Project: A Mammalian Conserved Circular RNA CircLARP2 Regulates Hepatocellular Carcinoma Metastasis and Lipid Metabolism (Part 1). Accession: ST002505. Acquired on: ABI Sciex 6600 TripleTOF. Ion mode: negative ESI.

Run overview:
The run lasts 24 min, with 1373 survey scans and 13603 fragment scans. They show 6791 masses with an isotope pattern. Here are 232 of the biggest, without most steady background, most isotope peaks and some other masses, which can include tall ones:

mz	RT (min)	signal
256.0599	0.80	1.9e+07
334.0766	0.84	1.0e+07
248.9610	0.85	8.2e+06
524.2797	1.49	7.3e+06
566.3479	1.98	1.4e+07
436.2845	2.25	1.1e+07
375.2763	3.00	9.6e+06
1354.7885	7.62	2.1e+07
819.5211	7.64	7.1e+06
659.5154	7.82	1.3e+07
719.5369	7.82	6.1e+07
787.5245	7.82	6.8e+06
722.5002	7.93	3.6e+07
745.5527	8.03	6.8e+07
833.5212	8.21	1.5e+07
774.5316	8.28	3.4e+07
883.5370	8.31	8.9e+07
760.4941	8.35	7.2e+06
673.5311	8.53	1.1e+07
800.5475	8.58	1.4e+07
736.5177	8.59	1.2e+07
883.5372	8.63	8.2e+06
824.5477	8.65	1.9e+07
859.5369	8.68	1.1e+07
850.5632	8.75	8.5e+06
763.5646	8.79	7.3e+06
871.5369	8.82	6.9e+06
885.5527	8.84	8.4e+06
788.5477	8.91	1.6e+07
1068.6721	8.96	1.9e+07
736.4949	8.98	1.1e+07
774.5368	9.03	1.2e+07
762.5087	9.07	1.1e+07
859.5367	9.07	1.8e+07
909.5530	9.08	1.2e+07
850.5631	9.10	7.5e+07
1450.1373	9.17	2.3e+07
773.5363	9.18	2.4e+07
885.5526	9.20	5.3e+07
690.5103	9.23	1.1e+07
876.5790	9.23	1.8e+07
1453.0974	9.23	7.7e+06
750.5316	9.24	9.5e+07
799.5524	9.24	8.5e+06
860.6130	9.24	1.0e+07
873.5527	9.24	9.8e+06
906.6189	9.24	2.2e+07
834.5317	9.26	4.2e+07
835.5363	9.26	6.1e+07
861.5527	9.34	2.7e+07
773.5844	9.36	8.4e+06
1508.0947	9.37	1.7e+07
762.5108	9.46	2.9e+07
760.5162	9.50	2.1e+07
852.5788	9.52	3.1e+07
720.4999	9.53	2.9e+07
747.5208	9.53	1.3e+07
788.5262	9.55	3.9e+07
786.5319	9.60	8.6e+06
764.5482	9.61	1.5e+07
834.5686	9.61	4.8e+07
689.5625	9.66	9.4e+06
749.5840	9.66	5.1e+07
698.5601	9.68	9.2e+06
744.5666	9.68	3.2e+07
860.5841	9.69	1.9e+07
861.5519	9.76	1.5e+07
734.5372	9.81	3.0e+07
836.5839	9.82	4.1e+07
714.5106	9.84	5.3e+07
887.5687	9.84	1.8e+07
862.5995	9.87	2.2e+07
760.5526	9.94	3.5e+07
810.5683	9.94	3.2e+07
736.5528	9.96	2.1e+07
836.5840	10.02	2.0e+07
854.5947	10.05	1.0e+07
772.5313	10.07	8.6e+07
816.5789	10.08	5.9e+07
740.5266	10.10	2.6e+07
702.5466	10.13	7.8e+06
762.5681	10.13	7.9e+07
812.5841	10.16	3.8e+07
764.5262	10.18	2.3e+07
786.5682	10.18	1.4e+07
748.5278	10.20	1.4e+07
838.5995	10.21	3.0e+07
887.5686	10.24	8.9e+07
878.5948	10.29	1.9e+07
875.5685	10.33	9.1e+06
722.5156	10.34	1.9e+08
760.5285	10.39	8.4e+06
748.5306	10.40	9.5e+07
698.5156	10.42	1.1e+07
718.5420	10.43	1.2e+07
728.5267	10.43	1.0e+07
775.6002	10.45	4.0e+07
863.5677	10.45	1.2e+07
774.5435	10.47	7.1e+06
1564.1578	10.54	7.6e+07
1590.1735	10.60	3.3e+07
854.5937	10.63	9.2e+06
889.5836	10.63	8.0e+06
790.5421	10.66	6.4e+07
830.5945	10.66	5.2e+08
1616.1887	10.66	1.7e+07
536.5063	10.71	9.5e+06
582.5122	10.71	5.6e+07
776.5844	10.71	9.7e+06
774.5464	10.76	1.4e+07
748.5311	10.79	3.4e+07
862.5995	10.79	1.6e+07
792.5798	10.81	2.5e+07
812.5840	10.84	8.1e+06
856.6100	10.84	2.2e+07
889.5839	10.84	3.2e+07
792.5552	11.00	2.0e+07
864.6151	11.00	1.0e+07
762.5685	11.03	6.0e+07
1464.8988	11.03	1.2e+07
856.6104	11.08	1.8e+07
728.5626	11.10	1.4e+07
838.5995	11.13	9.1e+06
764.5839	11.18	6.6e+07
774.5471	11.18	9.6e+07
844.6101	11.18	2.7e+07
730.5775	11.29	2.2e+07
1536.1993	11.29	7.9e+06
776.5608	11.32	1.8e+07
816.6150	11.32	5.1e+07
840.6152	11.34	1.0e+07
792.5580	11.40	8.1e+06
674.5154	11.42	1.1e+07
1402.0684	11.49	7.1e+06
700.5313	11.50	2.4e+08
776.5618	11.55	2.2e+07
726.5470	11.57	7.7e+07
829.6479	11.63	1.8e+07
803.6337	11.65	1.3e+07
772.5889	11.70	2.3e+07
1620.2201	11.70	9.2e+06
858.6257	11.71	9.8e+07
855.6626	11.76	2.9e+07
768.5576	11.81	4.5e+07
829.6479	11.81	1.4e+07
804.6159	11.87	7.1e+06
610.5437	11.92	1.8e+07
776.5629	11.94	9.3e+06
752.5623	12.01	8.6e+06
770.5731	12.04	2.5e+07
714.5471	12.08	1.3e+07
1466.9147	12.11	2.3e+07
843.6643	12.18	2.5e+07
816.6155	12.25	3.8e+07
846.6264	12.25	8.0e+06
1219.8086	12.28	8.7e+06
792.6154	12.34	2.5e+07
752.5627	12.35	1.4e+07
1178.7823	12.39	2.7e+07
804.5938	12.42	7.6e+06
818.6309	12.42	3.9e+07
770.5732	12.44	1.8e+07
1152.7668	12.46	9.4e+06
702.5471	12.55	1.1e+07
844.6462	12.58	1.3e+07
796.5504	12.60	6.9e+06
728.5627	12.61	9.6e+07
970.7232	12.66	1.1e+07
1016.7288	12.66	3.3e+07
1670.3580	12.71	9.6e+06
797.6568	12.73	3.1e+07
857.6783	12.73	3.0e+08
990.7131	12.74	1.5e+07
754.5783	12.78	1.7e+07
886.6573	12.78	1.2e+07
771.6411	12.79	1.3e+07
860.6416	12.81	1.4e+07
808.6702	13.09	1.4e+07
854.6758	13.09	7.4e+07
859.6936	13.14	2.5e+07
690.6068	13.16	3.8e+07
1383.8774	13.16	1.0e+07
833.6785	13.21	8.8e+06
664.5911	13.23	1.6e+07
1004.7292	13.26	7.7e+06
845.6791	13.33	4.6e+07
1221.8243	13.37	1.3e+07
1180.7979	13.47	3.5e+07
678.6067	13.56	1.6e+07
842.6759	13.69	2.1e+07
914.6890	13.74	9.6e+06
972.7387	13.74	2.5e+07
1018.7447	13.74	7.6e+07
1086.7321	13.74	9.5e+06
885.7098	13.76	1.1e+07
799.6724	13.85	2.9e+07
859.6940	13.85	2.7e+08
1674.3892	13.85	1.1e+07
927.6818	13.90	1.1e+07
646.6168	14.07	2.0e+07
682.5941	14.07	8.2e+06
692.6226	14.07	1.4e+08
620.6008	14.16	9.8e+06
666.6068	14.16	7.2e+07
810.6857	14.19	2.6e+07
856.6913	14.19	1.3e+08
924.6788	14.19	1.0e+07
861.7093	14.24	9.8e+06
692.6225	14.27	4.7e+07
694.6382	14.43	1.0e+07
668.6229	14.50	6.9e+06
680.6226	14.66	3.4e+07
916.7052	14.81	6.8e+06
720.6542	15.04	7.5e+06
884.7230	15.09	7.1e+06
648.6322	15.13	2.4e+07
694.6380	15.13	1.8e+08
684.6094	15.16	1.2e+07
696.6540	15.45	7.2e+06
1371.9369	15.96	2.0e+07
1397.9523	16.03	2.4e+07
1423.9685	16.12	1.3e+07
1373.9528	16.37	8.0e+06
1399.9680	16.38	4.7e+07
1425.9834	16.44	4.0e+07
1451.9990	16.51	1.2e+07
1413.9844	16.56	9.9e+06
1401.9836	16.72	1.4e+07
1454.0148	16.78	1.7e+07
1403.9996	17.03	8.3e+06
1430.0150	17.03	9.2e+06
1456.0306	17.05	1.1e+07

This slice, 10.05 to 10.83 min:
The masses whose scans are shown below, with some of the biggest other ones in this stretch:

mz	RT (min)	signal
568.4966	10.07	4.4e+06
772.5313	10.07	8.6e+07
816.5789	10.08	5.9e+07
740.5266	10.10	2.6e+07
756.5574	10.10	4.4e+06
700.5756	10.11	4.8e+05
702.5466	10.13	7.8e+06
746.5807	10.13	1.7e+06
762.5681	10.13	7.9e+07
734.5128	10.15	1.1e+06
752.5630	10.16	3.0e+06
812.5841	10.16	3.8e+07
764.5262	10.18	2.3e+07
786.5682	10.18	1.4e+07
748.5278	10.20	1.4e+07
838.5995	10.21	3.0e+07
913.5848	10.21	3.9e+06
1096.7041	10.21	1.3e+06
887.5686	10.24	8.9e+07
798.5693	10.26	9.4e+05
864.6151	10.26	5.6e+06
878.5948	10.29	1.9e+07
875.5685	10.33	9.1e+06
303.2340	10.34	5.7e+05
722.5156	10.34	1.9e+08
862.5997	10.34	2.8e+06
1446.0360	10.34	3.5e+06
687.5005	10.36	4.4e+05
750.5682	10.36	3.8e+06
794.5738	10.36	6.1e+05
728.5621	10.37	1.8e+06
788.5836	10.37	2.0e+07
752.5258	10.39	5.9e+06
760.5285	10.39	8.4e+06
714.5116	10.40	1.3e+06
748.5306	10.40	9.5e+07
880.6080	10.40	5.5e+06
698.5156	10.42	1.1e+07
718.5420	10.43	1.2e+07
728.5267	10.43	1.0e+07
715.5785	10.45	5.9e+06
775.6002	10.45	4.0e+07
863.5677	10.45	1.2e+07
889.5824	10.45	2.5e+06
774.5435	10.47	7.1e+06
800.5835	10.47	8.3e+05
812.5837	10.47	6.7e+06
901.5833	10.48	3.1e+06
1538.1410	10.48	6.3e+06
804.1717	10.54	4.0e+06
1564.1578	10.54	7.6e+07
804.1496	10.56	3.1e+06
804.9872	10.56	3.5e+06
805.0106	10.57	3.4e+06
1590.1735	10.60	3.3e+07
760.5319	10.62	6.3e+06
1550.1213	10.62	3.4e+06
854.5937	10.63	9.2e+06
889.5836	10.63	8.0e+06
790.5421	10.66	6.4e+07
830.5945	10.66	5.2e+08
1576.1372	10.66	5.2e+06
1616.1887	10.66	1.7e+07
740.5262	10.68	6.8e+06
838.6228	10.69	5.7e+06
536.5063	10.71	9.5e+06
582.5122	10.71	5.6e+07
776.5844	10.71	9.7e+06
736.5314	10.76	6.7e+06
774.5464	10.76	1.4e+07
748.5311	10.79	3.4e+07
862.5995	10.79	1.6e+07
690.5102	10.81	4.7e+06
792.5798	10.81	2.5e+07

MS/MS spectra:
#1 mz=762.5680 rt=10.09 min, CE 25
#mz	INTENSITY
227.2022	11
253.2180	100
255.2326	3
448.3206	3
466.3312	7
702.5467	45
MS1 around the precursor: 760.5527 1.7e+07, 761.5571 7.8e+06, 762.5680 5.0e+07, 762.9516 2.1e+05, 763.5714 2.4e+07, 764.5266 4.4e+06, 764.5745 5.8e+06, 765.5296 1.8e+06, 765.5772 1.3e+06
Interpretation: Tentatively the lipid PC O-32:1 (C40H80NO7P, [M+HCOO]-). Estimated probability 0.67.
Peak formulas, by exact mass: 702.5467: C39H77NO7P- loss of C2H4O2; 466.3312: C23H49NO6P-; 253.2180: C16H29O2-; 227.2022: C14H27O2-

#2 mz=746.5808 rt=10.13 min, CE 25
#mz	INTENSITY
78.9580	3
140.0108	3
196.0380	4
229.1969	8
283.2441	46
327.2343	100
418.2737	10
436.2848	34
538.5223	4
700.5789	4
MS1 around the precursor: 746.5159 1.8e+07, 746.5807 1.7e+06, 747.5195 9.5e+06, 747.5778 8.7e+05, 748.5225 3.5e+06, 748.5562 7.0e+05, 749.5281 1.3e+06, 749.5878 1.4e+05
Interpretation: Ion formula probably C41H80NO10-. Estimated probability 0.69. The spectrum may be mixed.
Peak formulas, by exact mass: 538.5223: C34H68NO3-; 327.2343: C22H31O2-; 283.2441: C21H31-; 229.1969: C17H25-

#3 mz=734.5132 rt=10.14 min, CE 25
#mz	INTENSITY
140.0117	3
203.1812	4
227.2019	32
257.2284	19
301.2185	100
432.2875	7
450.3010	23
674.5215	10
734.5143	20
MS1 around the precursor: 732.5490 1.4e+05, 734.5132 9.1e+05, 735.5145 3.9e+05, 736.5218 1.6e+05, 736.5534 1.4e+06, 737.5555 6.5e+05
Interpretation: Ion formula probably C42H73NO7P-.
Peak formulas, by exact mass: 734.5143: precursor; 450.3010: C22H45NO6P-; 301.2185: C20H29O2-; 257.2284: C19H29-; 227.2019: C14H27O2-; 203.1812: C15H23-

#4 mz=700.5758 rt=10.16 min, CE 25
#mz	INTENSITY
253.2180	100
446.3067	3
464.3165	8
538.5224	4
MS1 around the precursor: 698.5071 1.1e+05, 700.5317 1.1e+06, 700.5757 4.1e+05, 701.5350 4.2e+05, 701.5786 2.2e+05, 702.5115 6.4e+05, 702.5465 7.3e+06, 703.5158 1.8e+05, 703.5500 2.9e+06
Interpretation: [M-H]- of HexCer 34:0;O2, C40H79NO8. Estimated probability 0.92.
Peak formulas, by exact mass: 538.5224: C34H68NO3-; 253.2180: C16H29O2-

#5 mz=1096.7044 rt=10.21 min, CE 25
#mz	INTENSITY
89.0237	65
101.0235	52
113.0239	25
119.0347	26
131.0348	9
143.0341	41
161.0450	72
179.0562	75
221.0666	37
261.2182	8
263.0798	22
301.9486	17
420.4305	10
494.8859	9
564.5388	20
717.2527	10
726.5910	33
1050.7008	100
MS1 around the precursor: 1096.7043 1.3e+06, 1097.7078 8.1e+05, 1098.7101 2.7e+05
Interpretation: Composition C55H102NO20-; not identified further.

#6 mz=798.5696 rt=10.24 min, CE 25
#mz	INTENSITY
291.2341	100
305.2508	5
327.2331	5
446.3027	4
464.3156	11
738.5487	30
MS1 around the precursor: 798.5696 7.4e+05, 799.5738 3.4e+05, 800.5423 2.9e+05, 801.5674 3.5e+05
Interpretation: Ion formula probably C44H81NO9P-. Estimated probability 0.44.
Peak formulas, by exact mass: 464.3156: C23H47NO6P-; 327.2331: C22H31O2-; 291.2341: C19H31O2-

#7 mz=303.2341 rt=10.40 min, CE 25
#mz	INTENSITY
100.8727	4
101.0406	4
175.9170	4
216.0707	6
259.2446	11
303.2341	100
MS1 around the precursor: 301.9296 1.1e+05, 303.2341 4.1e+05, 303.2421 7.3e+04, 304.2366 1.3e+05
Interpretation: Composition C20H31O2-; not identified further. Possibly formed in the source. Estimated probability 0.92.
Peak formulas, by exact mass: 303.2341: precursor; 259.2446: C19H31- loss of CO2; 101.0406: C8H5-

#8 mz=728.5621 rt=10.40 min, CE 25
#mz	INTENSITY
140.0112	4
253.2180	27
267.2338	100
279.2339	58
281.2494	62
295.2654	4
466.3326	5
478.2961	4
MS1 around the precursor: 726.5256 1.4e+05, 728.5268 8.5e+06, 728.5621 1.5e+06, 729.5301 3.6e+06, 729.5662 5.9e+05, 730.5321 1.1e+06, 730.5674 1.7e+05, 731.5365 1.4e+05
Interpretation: Likely formula C41H80NO7P ([M-H]-, ion C41H79NO7P-). Estimated probability 0.96.
Peak formulas, by exact mass: 478.2961: C23H45NO7P-; 466.3326: C23H49NO6P-; 281.2494: C18H33O2-; 279.2339: C18H31O2-; 267.2338: C17H31O2-; 253.2180: C16H29O2-

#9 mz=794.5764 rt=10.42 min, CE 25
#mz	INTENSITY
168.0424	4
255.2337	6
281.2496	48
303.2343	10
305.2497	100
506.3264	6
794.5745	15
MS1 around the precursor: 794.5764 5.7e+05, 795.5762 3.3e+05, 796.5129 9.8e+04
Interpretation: Likely formula C45H82NO8P ([M-H]-, ion C45H81NO8P-). Estimated probability 0.99. Class: Glycerophospholipids.
Peak formulas, by exact mass: 794.5745: precursor; 506.3264: C25H49NO7P-; 305.2497: C20H33O2-; 303.2343: C20H31O2-; 281.2496: C18H33O2-; 255.2337: C16H31O2-
Structure candidates for C45H82NO8P [M-H]-, most likely first: PE-NMe2(20:3(5Z,8Z,11Z)/18:1(11Z)), CCCCCCC=CCCCCCCCCCC(=O)OC(COC(=O)CCCC=CCC=CCC=CCCCCCCCC)COP(=O)(O)OCCN(C)C 0.20; PE-NMe2(18:1(11Z)/20:3(8Z,11Z,14Z)), CCCCCC=CCC=CCC=CCCCCCCC(=O)OC(COC(=O)CCCCCCCCCC=CCCCCCC)COP(=O)(O)OCCN(C)C 0.16; something else 0.64

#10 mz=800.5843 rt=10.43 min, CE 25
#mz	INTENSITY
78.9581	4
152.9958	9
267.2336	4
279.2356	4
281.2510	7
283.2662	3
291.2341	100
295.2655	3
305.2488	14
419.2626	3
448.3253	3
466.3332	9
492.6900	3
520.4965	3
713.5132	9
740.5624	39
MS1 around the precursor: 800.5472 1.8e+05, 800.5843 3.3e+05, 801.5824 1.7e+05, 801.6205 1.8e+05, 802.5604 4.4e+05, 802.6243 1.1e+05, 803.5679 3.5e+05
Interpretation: Composition C44H83NO9P-; not identified further. Estimated probability 0.98.
Peak formulas, by exact mass: 740.5624: C42H79NO7P- loss of C2H4O2; 713.5132: C40H74O8P- loss of C4H9NO; 305.2488: C20H33O2-; 291.2341: C19H31O2-; 152.9958: C3H6O5P-

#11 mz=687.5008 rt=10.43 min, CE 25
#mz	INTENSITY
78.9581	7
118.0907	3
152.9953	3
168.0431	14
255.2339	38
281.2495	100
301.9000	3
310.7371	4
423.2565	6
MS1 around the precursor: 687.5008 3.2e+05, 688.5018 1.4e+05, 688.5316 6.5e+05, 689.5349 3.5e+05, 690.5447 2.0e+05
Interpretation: Tentatively CCCCCCC=CCCCCCCCCCC(=O)OC(COC(=O)CCCCCCCCCCCCCCC)COP(=O)(O)OC or a related isomer (C38H73O8P, [M-H]-). Estimated probability 0.57. Class: Glycerophospholipids.
Peak formulas, by exact mass: 281.2495: C18H33O2-; 255.2339: C16H31O2-; 168.0431: C8H8O4-•

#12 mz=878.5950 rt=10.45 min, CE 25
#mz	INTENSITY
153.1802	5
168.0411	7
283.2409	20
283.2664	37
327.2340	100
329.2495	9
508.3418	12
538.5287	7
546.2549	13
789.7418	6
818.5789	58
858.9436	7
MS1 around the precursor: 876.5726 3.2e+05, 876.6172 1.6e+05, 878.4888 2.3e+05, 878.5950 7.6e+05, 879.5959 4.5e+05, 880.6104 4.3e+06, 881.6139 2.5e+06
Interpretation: Tentatively the lipid PC 40:6 (C48H84NO8P, [M+HCOO]-).

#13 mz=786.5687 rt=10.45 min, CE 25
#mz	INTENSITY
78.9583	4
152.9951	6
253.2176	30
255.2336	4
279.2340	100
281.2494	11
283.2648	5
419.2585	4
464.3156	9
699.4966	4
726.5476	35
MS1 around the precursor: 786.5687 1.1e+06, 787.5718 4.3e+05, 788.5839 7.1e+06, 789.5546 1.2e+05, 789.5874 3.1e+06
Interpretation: Likely formula C42H80NO7P ([M+HCOO]-, ion C43H81NO9P-). Estimated probability 0.96.
Peak formulas, by exact mass: 726.5476: C41H77NO7P- loss of C2H4O2; 464.3156: C23H47NO6P-; 419.2585: C21H40O6P-; 283.2648: C18H35O2-; 281.2494: C18H33O2-; 279.2340: C18H31O2-; 253.2176: C16H29O2-

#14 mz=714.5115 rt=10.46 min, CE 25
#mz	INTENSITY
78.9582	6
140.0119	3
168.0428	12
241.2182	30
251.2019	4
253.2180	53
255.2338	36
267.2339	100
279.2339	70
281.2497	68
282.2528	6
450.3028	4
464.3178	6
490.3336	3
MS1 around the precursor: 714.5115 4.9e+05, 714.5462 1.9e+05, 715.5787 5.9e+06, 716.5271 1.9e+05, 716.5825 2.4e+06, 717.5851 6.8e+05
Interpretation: PE 34:2, C39H74NO8P, [M-H]-; phosphatidylethanolamine by its class-specific fragments. Only the total of carbons and double bonds is known.
Peak formulas, by exact mass: 281.2497: C18H33O2-; 279.2339: C18H31O2-; 267.2339: C17H31O2-; 255.2338: C16H31O2-; 253.2180: C16H29O2-; 251.2019: C16H27O2-; 241.2182: C15H29O2-; 168.0428: C4H11NO4P-

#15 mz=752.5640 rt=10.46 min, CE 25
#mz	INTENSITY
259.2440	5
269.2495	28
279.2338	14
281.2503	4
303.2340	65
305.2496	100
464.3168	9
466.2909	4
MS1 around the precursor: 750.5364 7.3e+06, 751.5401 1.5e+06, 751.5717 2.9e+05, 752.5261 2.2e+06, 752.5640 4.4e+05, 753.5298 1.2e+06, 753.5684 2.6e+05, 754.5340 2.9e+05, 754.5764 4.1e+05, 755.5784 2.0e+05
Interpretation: Likely formula C43H80NO7P ([M-H]-, ion C43H79NO7P-). Estimated probability 0.94.
Peak formulas, by exact mass: 464.3168: C23H47NO6P-; 305.2496: C20H33O2-; 303.2340: C20H31O2-; 279.2338: C18H31O2-; 269.2495: C17H33O2-; 259.2440: C19H31-

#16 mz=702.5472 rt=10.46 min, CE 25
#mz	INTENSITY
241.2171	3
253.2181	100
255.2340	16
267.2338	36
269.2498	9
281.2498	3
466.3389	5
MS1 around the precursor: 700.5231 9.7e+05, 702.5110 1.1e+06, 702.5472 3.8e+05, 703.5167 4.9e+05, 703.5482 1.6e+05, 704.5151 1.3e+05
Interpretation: This mass peaks at the same time as that of scan 1, which has this ion among its fragments, so it may be a piece broken off in the ion source. From this scan alone: [M-H]- of PC O-31:1, C39H78NO7P. Estimated probability 0.95.
Peak formulas, by exact mass: 269.2498: C17H33O2-; 267.2338: C17H31O2-; 255.2340: C16H31O2-; 253.2181: C16H29O2-

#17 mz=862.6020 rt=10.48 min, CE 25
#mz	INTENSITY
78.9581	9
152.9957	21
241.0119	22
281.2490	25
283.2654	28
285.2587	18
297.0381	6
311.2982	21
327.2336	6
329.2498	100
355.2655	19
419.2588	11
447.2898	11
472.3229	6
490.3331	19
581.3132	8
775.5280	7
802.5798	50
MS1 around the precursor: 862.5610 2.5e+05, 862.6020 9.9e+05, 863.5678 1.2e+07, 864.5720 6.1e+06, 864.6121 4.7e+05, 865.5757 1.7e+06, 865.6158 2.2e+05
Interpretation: Likely formula C48H84NO7P ([M+HCOO]-, ion C49H85NO9P-). A better scan would help confirm this. Estimated probability 0.83.
Peak formulas, by exact mass: 802.5798: C47H81NO7P- loss of C2H4O2; 490.3331: C25H49NO6P-; 472.3229: C32H42NO2-; 447.2898: C23H44O6P-; 419.2588: C21H40O6P-; 355.2655: C24H35O2-; 329.2498: C22H33O2-; 327.2336: C22H31O2-; 297.0381: C9H14O9P-; 285.2587: C21H33-; 283.2654: C18H35O2-; 281.2490: C18H33O2-; 241.0119: C6H10O8P-; 152.9957: C3H6O5P-

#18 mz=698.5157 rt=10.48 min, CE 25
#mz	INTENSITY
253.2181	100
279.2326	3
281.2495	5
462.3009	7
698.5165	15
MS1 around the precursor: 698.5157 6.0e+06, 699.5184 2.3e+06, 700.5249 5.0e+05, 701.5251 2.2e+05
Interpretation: [M-H]- of PE O-34:3, C39H74NO7P. Estimated probability 0.99.
Peak formulas, by exact mass: 698.5165: precursor; 462.3009: C23H45NO6P-; 281.2495: C18H33O2-; 253.2181: C16H29O2-

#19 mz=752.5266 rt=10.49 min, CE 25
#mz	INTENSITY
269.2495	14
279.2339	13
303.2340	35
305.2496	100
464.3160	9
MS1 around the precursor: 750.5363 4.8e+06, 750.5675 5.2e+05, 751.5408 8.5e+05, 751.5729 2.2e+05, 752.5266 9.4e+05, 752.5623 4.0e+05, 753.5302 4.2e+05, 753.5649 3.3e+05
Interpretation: Lipid: PE 17:0_20:4 (C42H76NO8P, [M-H]-). Chain lengths come from the fragments; sn-positions and double-bond positions are open.
Peak formulas, by exact mass: 464.3160: C23H47NO6P-; 305.2496: C20H33O2-; 303.2340: C20H31O2-; 279.2339: C18H31O2-; 269.2495: C17H33O2-

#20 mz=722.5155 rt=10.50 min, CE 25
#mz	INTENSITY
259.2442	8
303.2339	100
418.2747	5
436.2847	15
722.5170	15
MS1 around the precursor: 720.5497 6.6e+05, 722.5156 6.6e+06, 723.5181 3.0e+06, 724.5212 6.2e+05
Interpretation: Composition C41H73NO7P-; not identified further. Estimated probability 1.00. Class: Glycerophospholipids.
Peak formulas, by exact mass: 722.5170: precursor; 436.2847: C21H43NO6P-; 418.2747: C21H41NO5P-; 303.2339: C20H31O2-; 259.2442: C19H31-

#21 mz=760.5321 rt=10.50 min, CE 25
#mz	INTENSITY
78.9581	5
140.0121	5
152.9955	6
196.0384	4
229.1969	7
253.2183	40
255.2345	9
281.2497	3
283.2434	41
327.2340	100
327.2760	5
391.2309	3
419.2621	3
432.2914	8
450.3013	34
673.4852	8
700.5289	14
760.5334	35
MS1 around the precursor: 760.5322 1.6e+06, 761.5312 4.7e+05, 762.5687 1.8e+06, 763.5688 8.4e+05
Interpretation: Likely formula C44H76NO7P ([M-H]-, ion C44H75NO7P-). Estimated probability 0.96.
Peak formulas, by exact mass: 760.5334: precursor; 327.2340: C22H31O2-; 283.2434: C21H31-; 255.2345: C16H31O2-; 253.2183: C16H29O2-; 229.1969: C17H25-; 196.0384: C5H11NO5P-; 152.9955: C3H6O5P-; 140.0121: C2H7NO4P-

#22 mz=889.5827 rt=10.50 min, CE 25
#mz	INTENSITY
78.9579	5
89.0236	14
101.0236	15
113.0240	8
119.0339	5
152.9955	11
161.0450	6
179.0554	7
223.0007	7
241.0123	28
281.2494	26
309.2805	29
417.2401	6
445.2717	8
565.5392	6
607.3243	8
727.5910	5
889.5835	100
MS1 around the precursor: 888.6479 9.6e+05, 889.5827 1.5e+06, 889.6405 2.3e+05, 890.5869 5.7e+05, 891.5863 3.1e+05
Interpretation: The fragments point to phosphatidylinositol: PI 18:1_20:1, C47H87O13P, [M-H]-.
Peak formulas, by exact mass: 889.5835: precursor; 727.5910: C46H79O6-; 309.2805: C20H37O2-; 281.2494: C18H33O2-; 241.0123: C6H10O8P-; 152.9955: C3H6O5P-; 113.0240: C5H5O3-

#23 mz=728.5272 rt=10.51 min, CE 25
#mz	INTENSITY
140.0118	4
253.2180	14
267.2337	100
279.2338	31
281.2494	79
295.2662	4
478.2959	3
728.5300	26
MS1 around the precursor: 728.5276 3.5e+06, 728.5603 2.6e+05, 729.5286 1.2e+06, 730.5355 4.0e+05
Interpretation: Level 3: PE 17:1_18:1 | C40H76NO8P | [M-H]-. Chain lengths come from the fragments; sn-positions and double-bond positions are open.
Peak formulas, by exact mass: 728.5300: precursor; 281.2494: C18H33O2-; 279.2338: C18H31O2-; 267.2337: C17H31O2-; 253.2180: C16H29O2-

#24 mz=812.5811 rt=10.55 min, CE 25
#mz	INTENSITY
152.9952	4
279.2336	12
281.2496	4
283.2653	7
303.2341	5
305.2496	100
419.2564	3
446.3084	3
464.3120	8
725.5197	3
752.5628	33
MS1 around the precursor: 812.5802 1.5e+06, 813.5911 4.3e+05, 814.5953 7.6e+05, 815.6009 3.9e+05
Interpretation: Likely formula C44H82NO7P ([M+HCOO]-, ion C45H83NO9P-). Estimated probability 0.97.
Peak formulas, by exact mass: 752.5628: C43H79NO7P- loss of C2H4O2; 305.2496: C20H33O2-; 303.2341: C20H31O2-; 283.2653: C18H35O2-; 281.2496: C18H33O2-; 279.2336: C18H31O2-

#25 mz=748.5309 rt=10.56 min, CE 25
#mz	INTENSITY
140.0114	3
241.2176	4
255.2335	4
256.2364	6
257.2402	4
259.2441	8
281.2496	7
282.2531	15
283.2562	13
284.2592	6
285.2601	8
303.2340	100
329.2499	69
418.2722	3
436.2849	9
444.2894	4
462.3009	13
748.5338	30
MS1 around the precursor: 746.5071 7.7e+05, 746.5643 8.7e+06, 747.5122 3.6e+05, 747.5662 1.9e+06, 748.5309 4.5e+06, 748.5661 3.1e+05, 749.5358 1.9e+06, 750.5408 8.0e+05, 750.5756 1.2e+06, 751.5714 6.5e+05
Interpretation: Likely formula C43H76NO7P ([M-H]-, ion C43H75NO7P-). Estimated probability 0.99. Class: Glycerophospholipids.
Peak formulas, by exact mass: 748.5338: precursor; 462.3009: C23H45NO6P-; 444.2894: C23H43NO5P-; 436.2849: C21H43NO6P-; 329.2499: C22H33O2-; 303.2340: C20H31O2-; 285.2601: C21H33-; 281.2496: C18H33O2-; 259.2441: C19H31-; 255.2335: C16H31O2-; 241.2176: C15H29O2-

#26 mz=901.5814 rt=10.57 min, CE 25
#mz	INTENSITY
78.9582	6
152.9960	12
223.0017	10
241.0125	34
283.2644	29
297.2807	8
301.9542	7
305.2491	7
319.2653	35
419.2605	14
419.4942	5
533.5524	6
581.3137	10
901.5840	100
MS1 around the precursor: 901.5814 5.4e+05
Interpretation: Fragments are those of a phosphatidylinositol. Mass fits PI 18:0_21:3, C48H87O13P, as [M-H]-. Double-bond positions are not determined.
Peak formulas, by exact mass: 901.5840: precursor; 419.2605: C28H35O3-; 319.2653: C21H35O2-; 305.2491: C20H33O2-; 297.2807: C19H37O2-; 283.2644: C18H35O2-; 241.0125: C6H10O8P-; 223.0017: C6H8O7P-; 152.9960: C3H6O5P-

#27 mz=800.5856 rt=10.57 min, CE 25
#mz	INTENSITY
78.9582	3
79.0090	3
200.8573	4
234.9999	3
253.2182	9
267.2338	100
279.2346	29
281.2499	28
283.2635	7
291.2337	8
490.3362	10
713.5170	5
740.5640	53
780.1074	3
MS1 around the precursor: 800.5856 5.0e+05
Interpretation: Ion formula probably C44H83NO9P-.
Peak formulas, by exact mass: 740.5640: C42H79NO7P- loss of C2H4O2; 291.2337: C19H31O2-; 281.2499: C18H33O2-; 279.2346: C18H31O2-; 267.2338: C17H31O2-; 253.2182: C16H29O2-

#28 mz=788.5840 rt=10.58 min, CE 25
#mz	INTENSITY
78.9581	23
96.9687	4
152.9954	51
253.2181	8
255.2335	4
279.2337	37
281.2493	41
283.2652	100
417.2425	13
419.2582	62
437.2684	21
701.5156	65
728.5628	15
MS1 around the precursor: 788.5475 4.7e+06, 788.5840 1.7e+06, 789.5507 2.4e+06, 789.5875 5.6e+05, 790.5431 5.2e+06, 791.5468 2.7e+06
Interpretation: Ion formula probably C43H83NO9P-. Estimated probability 0.82. Class: Glycerophospholipids. The spectrum may be mixed.
Peak formulas, by exact mass: 728.5628: C41H79NO7P- loss of C2H4O2; 701.5156: C39H74O8P- loss of C4H9NO; 437.2684: C21H42O7P-; 419.2582: C21H40O6P-; 417.2425: C21H38O6P-; 283.2652: C18H35O2-; 281.2493: C18H33O2-; 279.2337: C18H31O2-; 253.2181: C16H29O2-; 152.9954: C3H6O5P-

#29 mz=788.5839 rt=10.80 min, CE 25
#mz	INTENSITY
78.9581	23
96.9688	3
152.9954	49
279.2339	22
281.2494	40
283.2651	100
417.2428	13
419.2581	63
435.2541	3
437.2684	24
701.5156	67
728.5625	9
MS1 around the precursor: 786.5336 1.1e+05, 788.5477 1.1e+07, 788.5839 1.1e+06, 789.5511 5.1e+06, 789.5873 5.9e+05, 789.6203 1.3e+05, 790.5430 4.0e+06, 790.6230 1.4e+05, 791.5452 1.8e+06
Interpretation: Ion formula probably C43H83NO9P-. Estimated probability 0.82. Class: Glycerophospholipids. The spectrum may be mixed.
Peak formulas, by exact mass: 728.5625: C41H79NO7P- loss of C2H4O2; 701.5156: C39H74O8P- loss of C4H9NO; 437.2684: C21H42O7P-; 419.2581: C21H40O6P-; 417.2428: C21H38O6P-; 283.2651: C18H35O2-; 281.2494: C18H33O2-; 279.2339: C18H31O2-; 152.9954: C3H6O5P-

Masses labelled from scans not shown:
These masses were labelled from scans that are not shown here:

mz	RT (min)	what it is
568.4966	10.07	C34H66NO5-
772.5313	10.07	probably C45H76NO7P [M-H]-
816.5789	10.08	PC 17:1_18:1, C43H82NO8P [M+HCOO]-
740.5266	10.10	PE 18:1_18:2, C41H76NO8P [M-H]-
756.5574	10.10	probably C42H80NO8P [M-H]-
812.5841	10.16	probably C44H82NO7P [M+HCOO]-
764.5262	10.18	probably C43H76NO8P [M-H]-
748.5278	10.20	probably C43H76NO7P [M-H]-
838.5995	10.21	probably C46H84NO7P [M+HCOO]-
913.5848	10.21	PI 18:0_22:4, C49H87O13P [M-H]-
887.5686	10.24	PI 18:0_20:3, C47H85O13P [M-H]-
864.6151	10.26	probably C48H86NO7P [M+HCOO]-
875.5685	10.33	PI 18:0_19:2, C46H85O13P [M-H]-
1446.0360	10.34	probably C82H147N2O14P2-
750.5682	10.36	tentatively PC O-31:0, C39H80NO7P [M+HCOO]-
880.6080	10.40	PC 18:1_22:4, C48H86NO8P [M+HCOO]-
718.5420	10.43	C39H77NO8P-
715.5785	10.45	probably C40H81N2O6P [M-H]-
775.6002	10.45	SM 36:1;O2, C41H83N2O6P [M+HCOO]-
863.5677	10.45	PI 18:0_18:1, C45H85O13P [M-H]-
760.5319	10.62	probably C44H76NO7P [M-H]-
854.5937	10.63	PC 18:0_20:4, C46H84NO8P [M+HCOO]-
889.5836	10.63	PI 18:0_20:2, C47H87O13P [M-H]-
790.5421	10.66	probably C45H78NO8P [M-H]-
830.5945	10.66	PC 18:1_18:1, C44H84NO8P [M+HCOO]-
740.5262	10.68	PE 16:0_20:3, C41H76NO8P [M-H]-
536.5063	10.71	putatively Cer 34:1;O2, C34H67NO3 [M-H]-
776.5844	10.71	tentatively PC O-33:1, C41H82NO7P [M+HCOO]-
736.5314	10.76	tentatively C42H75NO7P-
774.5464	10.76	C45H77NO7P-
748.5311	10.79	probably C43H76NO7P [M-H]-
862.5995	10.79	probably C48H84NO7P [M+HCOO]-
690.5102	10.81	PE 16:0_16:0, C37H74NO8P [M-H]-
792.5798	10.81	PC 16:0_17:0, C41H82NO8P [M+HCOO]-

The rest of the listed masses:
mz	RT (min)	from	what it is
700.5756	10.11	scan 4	HexCer 34:0;O2, C40H79NO8 [M-H]-
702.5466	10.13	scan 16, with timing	PC O-31:1, C39H78NO7P [M-H]-, though it may just be an in-source fragment of the molecule that gives 762.5681 (tentatively PC O-32:1)
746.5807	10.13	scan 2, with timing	probably [M+HCOO]- of the molecule that gives 700.5756 (HexCer 34:0;O2)
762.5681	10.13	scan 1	tentatively PC O-32:1, C40H80NO7P [M+HCOO]-
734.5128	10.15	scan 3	tentatively C42H73NO7P-
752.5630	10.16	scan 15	probably C43H80NO7P [M-H]-
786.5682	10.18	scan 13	probably C42H80NO7P [M+HCOO]-
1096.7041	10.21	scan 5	probably C55H102NO20-
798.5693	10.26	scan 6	tentatively C44H81NO9P-
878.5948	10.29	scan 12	tentatively PC 40:6, C48H84NO8P [M+HCOO]-
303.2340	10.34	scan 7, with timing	C20H31O2-, probably an in-source fragment of the molecule that gives 722.5156 (C41H73NO7P-)
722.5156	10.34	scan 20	C41H73NO7P-
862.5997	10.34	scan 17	probably C48H84NO7P [M+HCOO]-
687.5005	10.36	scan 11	tentatively CCCCCCC=CCCCCCCCCCC(=O)OC(COC(=O)CCCCCCCCCCCCCCC)COP(=O)(O)OC or an isomer, C38H73O8P [M-H]-
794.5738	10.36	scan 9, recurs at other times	probably C45H82NO8P [M-H]- (perhaps background, or a peak's tail)
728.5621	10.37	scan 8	probably C41H80NO7P [M-H]-
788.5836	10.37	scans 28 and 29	tentatively C43H83NO9P- (the spectrum may be mixed)
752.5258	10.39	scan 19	PE 17:0_20:4, C42H76NO8P [M-H]-
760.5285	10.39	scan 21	probably C44H76NO7P [M-H]-
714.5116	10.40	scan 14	PE 34:2, C39H74NO8P [M-H]-
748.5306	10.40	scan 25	probably C43H76NO7P [M-H]-
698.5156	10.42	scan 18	PE O-34:3, C39H74NO7P [M-H]-
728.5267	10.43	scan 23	PE 17:1_18:1, C40H76NO8P [M-H]-
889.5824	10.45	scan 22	PI 18:1_20:1, C47H87O13P [M-H]-
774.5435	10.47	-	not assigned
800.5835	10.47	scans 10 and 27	C44H83NO9P-
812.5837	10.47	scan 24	probably C44H82NO7P [M+HCOO]-
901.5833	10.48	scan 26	PI 18:0_21:3, C48H87O13P [M-H]-
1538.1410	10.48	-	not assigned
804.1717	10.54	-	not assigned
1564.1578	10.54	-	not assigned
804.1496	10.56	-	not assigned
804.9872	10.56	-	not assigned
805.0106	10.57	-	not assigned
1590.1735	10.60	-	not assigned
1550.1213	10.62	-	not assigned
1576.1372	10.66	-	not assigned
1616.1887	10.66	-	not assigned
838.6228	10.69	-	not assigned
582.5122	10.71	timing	probably [M+HCOO]- of the molecule that gives 536.5063 (putatively Cer 34:1;O2)

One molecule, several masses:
- At 10.11 min, 2 masses probably come from one molecule, HexCer 34:0;O2 (C40H79NO8): 700.5756 [M-H]- and 746.5807 [M+HCOO]-.
- At 10.71 min, 2 masses probably come from one molecule, putatively Cer 34:1;O2 (C34H67NO3): 536.5063 [M-H]- and 582.5122 [M+HCOO]-.